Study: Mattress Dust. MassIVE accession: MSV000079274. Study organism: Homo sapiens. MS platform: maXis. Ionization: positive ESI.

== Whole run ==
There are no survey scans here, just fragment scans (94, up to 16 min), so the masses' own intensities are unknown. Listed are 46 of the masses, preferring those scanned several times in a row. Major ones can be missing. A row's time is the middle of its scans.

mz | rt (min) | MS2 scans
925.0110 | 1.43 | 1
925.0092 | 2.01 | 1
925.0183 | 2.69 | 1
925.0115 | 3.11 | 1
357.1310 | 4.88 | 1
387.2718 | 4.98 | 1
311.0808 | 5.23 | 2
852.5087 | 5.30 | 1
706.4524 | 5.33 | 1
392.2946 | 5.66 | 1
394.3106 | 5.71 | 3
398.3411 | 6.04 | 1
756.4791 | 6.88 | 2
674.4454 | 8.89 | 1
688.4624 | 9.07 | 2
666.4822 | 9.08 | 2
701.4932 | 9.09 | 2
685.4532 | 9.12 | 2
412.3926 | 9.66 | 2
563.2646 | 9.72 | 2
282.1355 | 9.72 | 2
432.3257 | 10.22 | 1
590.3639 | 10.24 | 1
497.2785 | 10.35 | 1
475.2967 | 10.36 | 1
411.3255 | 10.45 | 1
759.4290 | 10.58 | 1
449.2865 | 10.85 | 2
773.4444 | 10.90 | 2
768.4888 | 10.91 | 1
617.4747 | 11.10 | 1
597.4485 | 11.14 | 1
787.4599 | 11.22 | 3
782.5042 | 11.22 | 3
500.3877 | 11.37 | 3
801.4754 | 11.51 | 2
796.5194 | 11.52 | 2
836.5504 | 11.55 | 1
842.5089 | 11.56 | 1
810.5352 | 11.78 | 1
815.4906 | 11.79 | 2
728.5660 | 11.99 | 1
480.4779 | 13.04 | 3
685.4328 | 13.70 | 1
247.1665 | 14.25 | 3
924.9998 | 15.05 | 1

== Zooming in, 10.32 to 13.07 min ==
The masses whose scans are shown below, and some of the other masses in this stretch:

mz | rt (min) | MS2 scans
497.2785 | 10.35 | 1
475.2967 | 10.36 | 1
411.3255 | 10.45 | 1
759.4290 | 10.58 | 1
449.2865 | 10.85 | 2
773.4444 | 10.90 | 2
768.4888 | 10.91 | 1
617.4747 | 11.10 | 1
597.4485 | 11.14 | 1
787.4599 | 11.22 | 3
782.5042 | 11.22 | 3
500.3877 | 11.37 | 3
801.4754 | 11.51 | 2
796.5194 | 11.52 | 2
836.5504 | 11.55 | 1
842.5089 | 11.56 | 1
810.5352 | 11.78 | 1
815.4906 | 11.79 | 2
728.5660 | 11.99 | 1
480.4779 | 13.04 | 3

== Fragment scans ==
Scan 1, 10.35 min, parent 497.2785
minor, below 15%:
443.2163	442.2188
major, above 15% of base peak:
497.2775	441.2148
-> Tentatively bis(2,4-ditert-butylphenyl) hydrogen phosphate, CC(C)(C)c1ccc(OP(=O)(O)Oc2ccc(C(C)(C)C)cc2C(C)(C)C)c(C(C)(C)C)c1 (C28H43O4P, [M+Na]+). Class: Organic phosphoric acids and derivatives. This ion alone may not settle the call.
Fragment ions:
441.2148: C24H35NaO4P+ (loss of C4H8)
497.2775: C28H43NaO4P+ precursor

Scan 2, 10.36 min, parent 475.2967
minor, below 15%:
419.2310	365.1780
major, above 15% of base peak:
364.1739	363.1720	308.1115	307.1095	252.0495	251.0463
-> Elutes with scan 1, and together they fit one molecule, C28H43O4P, as [M+Na]+ there and [M+H]+ here. Tentatively bis(2,4-ditert-butylphenyl) hydrogen phosphate, CC(C)(C)c1ccc(OP(=O)(O)Oc2ccc(C(C)(C)C)cc2C(C)(C)C)c(C(C)(C)C)c1 (C28H43O4P, [M+H]+). Class: Organic phosphoric acids and derivatives.
Chance of each structure for C28H43O4P [M+H]+:
bis(2,4-ditert-butylphenyl) hydrogen phosphate, CC(C)(C)c1ccc(OP(=O)(O)Oc2ccc(C(C)(C)C)cc2C(C)(C)C)c(C(C)(C)C)c1 0.57
something else 0.43
Fragment ions:
307.1095: C16H20O4P+
363.1720: C20H28O4P+
419.2310: C24H36O4P+ (loss of C4H8)

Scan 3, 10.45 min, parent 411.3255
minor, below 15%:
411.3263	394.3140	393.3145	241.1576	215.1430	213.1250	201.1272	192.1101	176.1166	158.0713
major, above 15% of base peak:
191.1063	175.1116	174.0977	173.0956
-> The ion is C28H43O2+. Class: Steroids and steroid derivatives.
Fragment ions:
173.0956: C12H13O+
175.1116: C12H15O+
191.1063: C12H15O2+
201.1272: C14H17O+
213.1250: C15H17O+
215.1430: C15H19O+
241.1576: C17H21O+
393.3145: C28H41O+ (loss of H2O)
411.3263: C28H43O2+ precursor

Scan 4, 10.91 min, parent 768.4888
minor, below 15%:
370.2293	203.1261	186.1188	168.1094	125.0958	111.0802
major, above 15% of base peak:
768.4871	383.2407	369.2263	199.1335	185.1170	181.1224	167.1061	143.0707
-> Neutral formula C41H66O12 ([M+NH4]+); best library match Monactin, SMILES CCC1CC2CCC(O2)C(C)C(=O)OC(C)CC2CCC(O2)C(C)C(=O)OC(C)CC2CCC(O2)C(C)C(=O)OC(C)CC2CCC(O2)C(C)C(=O)O1. (Phenylpropanoids and polyketides / Macrolides and analogues).
Fragment ions:
111.0802: C7H11O+
125.0958: C8H13O+
143.0707: C7H11O3+
167.1061: C10H15O2+
181.1224: C11H17O2+
185.1170: C10H17O3+
199.1335: C11H19O3+
203.1261: C10H19O4+
369.2263: C20H33O6+
768.4871: C41H70NO12+ precursor

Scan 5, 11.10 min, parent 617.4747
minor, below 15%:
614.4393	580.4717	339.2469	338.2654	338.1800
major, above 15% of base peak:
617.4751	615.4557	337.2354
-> Tentative composition C36H66NaO6+.

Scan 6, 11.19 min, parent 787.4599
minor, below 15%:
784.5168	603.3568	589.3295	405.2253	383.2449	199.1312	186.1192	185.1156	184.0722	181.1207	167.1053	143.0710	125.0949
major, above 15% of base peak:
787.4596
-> No confident formula. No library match. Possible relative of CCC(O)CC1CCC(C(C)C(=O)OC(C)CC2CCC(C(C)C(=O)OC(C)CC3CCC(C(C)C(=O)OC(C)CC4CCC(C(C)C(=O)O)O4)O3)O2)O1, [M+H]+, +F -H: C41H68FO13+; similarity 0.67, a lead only.

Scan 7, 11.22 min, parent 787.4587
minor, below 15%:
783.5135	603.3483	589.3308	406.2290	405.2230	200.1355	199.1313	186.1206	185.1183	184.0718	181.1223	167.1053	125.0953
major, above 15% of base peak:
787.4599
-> No confident formula. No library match. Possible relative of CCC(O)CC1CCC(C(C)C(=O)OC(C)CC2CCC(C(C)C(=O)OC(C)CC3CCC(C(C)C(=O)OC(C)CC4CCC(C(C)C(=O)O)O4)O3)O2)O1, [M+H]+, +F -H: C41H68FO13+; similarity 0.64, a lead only.

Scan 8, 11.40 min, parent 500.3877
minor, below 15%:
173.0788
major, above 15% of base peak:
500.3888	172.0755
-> Ranked ion formulas (unconfirmed): C28H55NO4P+, score 0.76. The first would be C28H54NO4P as [M+H]+. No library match.

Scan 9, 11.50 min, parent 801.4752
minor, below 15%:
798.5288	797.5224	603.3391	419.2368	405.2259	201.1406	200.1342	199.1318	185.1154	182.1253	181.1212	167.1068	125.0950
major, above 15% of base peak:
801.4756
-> Likely formula C43H70O12 ([M+Na]+, ion C43H70NaO12+).
Chance of each structure for C43H70O12 [M+Na]+:
Trinactin, CCC1CC2CCC(O2)C(C)C(=O)OC(CC)CC2CCC(O2)C(C)C(=O)OC(CC)CC2CCC(O2)C(C)C(=O)OC(C)CC2CCC(O2)C(C)C(=O)O1 0.21
CCC1CC2CCC(O2)C(C)C(=O)OC(C)CC2CCC(O2)C(C)C(=O)OC(C(C)C)CC2CCC(O2)C(C)C(=O)OC(C)CC2CCC(O2)C(C)C(=O)O1 0.15
CCC1CC2CCC(O2)C(C)C(=O)OC(C)CC2CCC(O2)C(C)C(=O)OC(C)CC2CCC(O2)C(C)C(=O)OC(C(C)C)CC2CCC(O2)C(C)C(=O)O1 (in silico) 0.03
something else 0.61
Fragment ions:
167.1068: C10H15O2+
801.4756: C43H70NaO12+ precursor

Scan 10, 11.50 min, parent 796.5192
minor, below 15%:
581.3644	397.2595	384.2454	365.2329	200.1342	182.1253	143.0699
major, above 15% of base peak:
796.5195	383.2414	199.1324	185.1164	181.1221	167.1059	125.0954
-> Comes out with scan 9, and the two masses fit one molecule, C43H70O12, as [M+Na]+ there and [M+NH4]+ here. [M+NH4]+ of C43H70O12; a weak lead is CCC1CC2CCC(O2)C(C)C(=O)OC(C)CC2CCC(O2)C(C)C(=O)OC(C(C)C)CC2CCC(O2)C(C)C(=O)OC(C)CC2CCC(O2)C(C)C(=O)O1 or something close to it. Class: Macrolides and analogues.
Fragment ions:
125.0954: C8H13O+
143.0699: C7H11O3+
167.1059: C10H15O2+
181.1221: C11H17O2+
185.1164: C10H17O3+
199.1324: C11H19O3+
365.2329: C21H33O5+
383.2414: C21H35O6+
397.2595: C22H37O6+
581.3644: C32H53O9+
796.5195: C43H74NO12+ precursor

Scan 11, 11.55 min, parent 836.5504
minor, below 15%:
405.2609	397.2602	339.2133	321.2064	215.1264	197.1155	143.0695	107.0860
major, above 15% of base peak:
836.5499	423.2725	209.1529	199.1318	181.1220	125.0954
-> Tentative composition C46H78NO12+.
Chance of each structure for C46H74O12 [M+NH4]+:
CCC1CC2CCC(O2)C(C)C(=O)OC(C(C)C)CC2CCC(O2)C(C)C(=O)OC(C(C)C)CC2CCC(O2)C(C)C(=O)OC(CC)CC2C=CC(O2)C(C)C(=O)O1 (in silico) 0.09
CCC1CC2CCC(O2)C(C)C(=O)OC(CC)CC2CCC(O2)C(C)C(=O)OC(C(C)C)CC2CCC(O2)C(C)C(=O)OC(C(C)C)CC2C=CC(O2)C(C)C(=O)O1 (in silico) 0.04
something else 0.87
Fragment ions:
107.0860: C8H11+
125.0954: C8H13O+
143.0695: C7H11O3+
181.1220: C11H17O2+
197.1155: C11H17O3+
199.1318: C11H19O3+
209.1529: C13H21O2+
215.1264: C11H19O4+
321.2064: C19H29O4+
397.2602: C22H37O6+
836.5499: C46H78NO12+ precursor

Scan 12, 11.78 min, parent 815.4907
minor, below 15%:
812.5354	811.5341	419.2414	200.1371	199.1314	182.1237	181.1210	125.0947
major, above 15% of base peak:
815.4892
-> Likely formula C44H72O12 ([M+Na]+, ion C44H72NaO12+).
Chance of each structure for C44H72O12 [M+Na]+:
Tetranactin, CCC1CC2CCC(O2)C(C)C(=O)OC(CC)CC2CCC(O2)C(C)C(=O)OC(CC)CC2CCC(O2)C(C)C(=O)OC(CC)CC2CCC(O2)C(C)C(=O)O1 0.27
CCC1CC2CCC(O2)C(C)C(=O)OC(C)CC2CCC(O2)C(C)C(=O)OC(C(C)C)CC2CCC(O2)C(C)C(=O)OC(CC)CC2CCC(O2)C(C)C(=O)O1 0.22
CCC1CC2CCC(O2)C(C)C(=O)CC(CC)OC2CCC(O2)C(C)C(=O)OC(CC)CC2CCC(O2)C(C)C(=O)OC(CC)CC2CCC(O2)C(C)C(=O)O1 0.07
CCC1CC2CCC(O2)C(C)C(=O)OC(C(C)C)CC2CCC(O2)C(C)C(=O)OC(CC)CC2CCC(O2)C(C)C(=O)OC(C)CC2CCC(O2)C(C)C(=O)O1 0.03
something else 0.41

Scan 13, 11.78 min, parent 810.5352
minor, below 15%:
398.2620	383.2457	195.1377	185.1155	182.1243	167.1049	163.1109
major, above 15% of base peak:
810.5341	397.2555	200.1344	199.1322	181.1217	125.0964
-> Appears at about the same time as scan 12, and together they fit one molecule, C44H72O12, as [M+Na]+ there and [M+NH4]+ here. [M+NH4]+ of C44H72O12; a weak lead is CCC1CC2CCC(O2)C(C)C(=O)OC(C)CC2CCC(O2)C(C)C(=O)OC(C(C)C)CC2CCC(O2)C(C)C(=O)OC(CC)CC2CCC(O2)C(C)C(=O)O1 or something close to it.
Chance of each structure for C44H72O12 [M+NH4]+:
CCC1CC2CCC(O2)C(C)C(=O)OC(C)CC2CCC(O2)C(C)C(=O)OC(C(C)C)CC2CCC(O2)C(C)C(=O)OC(CC)CC2CCC(O2)C(C)C(=O)O1 0.31
Tetranactin, CCC1CC2CCC(O2)C(C)C(=O)OC(CC)CC2CCC(O2)C(C)C(=O)OC(CC)CC2CCC(O2)C(C)C(=O)OC(CC)CC2CCC(O2)C(C)C(=O)O1 0.23
CCC1CC2CCC(O2)C(C)C(=O)OC(C(C)C)CC2CCC(O2)C(C)C(=O)OC(CC)CC2CCC(O2)C(C)C(=O)OC(C)CC2CCC(O2)C(C)C(=O)O1 0.11
something else 0.35
Fragment ions:
125.0964: C8H13O+
163.1109: C11H15O+
167.1049: C10H15O2+
181.1217: C11H17O2+
185.1155: C10H17O3+
195.1377: C12H19O2+
199.1322: C11H19O3+
810.5341: C44H76NO12+ precursor

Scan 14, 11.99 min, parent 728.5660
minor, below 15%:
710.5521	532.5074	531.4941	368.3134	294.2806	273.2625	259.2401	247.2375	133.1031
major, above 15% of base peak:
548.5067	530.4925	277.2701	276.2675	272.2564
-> [M+H]+ of HexCer 35:2;O3, C41H77NO9.
Fragment ions:
259.2401: C19H31+
272.2564: C16H34NO2+
276.2675: C19H34N+
294.2806: C19H36NO+
368.3134: C22H42NO3+
530.4925: C35H64NO2+
532.5074: C35H66NO2+
548.5067: C35H66NO3+
710.5521: C41H76NO8+ (loss of H2O)

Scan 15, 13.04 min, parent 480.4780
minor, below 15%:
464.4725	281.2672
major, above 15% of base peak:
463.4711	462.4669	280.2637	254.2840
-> Tentative composition C31H62NO2+.
Fragment ions:
254.2840: C17H36N+
280.2637: C18H34NO+
462.4669: C31H60NO+ (loss of H2O)

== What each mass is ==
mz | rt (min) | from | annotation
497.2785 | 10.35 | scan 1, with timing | probably [M+Na]+ of the molecule that gives 475.2967 (C28H43O4P), usually a lab contaminant
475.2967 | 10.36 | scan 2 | tentatively bis(2,4-ditert-butylphenyl) hydrogen phosphate, C28H43O4P [M+H]+, usually a lab contaminant
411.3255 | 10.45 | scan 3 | C28H43O2+
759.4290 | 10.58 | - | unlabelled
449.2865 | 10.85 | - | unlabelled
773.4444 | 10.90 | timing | probably [M+Na]+ of the molecule that gives 768.4888 (putatively Monactin)
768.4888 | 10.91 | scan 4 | putatively Monactin, C41H66O12 [M+NH4]+
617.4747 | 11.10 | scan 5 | tentatively C36H66NaO6+
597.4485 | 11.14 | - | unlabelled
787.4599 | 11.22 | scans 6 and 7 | unlabelled
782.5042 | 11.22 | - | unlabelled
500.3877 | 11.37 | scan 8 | unlabelled
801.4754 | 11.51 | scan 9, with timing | probably [M+Na]+ of the molecule that gives 796.5194 (C43H70O12)
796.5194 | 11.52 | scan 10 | tentatively CCC1CC2CCC(O2)C(C)C(=O)OC(C)CC2CCC(O2)C(C)C(=O)OC(C(C)C)CC2CCC(O2)C(C)C(=O)OC(C)CC2CCC(O2)C(C)C(=O)O1 or an isomer, C43H70O12 [M+NH4]+
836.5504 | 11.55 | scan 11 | tentatively C46H78NO12+
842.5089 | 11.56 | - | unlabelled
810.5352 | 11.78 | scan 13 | tentatively CCC1CC2CCC(O2)C(C)C(=O)OC(C)CC2CCC(O2)C(C)C(=O)OC(C(C)C)CC2CCC(O2)C(C)C(=O)OC(CC)CC2CCC(O2)C(C)C(=O)O1 or an isomer, C44H72O12 [M+NH4]+
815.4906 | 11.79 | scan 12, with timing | probably [M+Na]+ of the molecule that gives 810.5352 (C44H72O12)
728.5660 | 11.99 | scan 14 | HexCer 35:2;O3, C41H77NO9 [M+H]+
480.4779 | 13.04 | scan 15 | tentatively C31H62NO2+

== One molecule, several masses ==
- At 10.36 min, 2 masses probably come from one molecule, tentatively bis(2,4-ditert-butylphenyl) hydrogen phosphate (C28H43O4P), usually a lab contaminant: 475.2967 [M+H]+ and 497.2785 [M+Na]+.
- At 10.91 min, 2 masses probably come from one molecule, putatively Monactin (C41H66O12): 768.4888 [M+NH4]+ and 773.4444 [M+Na]+.
- At 11.52 min, 2 masses probably come from one molecule, tentatively CCC1CC2CCC(O2)C(C)C(=O)OC(C)CC2CCC(O2)C(C)C(=O)OC(C(C)C)CC2CCC(O2)C(C)C(=O)OC(C)CC2CCC(O2)C(C)C(=O)O1 or an isomer (C43H70O12): 796.5194 [M+NH4]+ and 801.4754 [M+Na]+.
- At 11.78 min, 2 masses probably come from one molecule, tentatively CCC1CC2CCC(O2)C(C)C(=O)OC(C)CC2CCC(O2)C(C)C(=O)OC(C(C)C)CC2CCC(O2)C(C)C(=O)OC(CC)CC2CCC(O2)C(C)C(=O)O1 or an isomer (C44H72O12): 810.5352 [M+NH4]+ and 815.4906 [M+Na]+.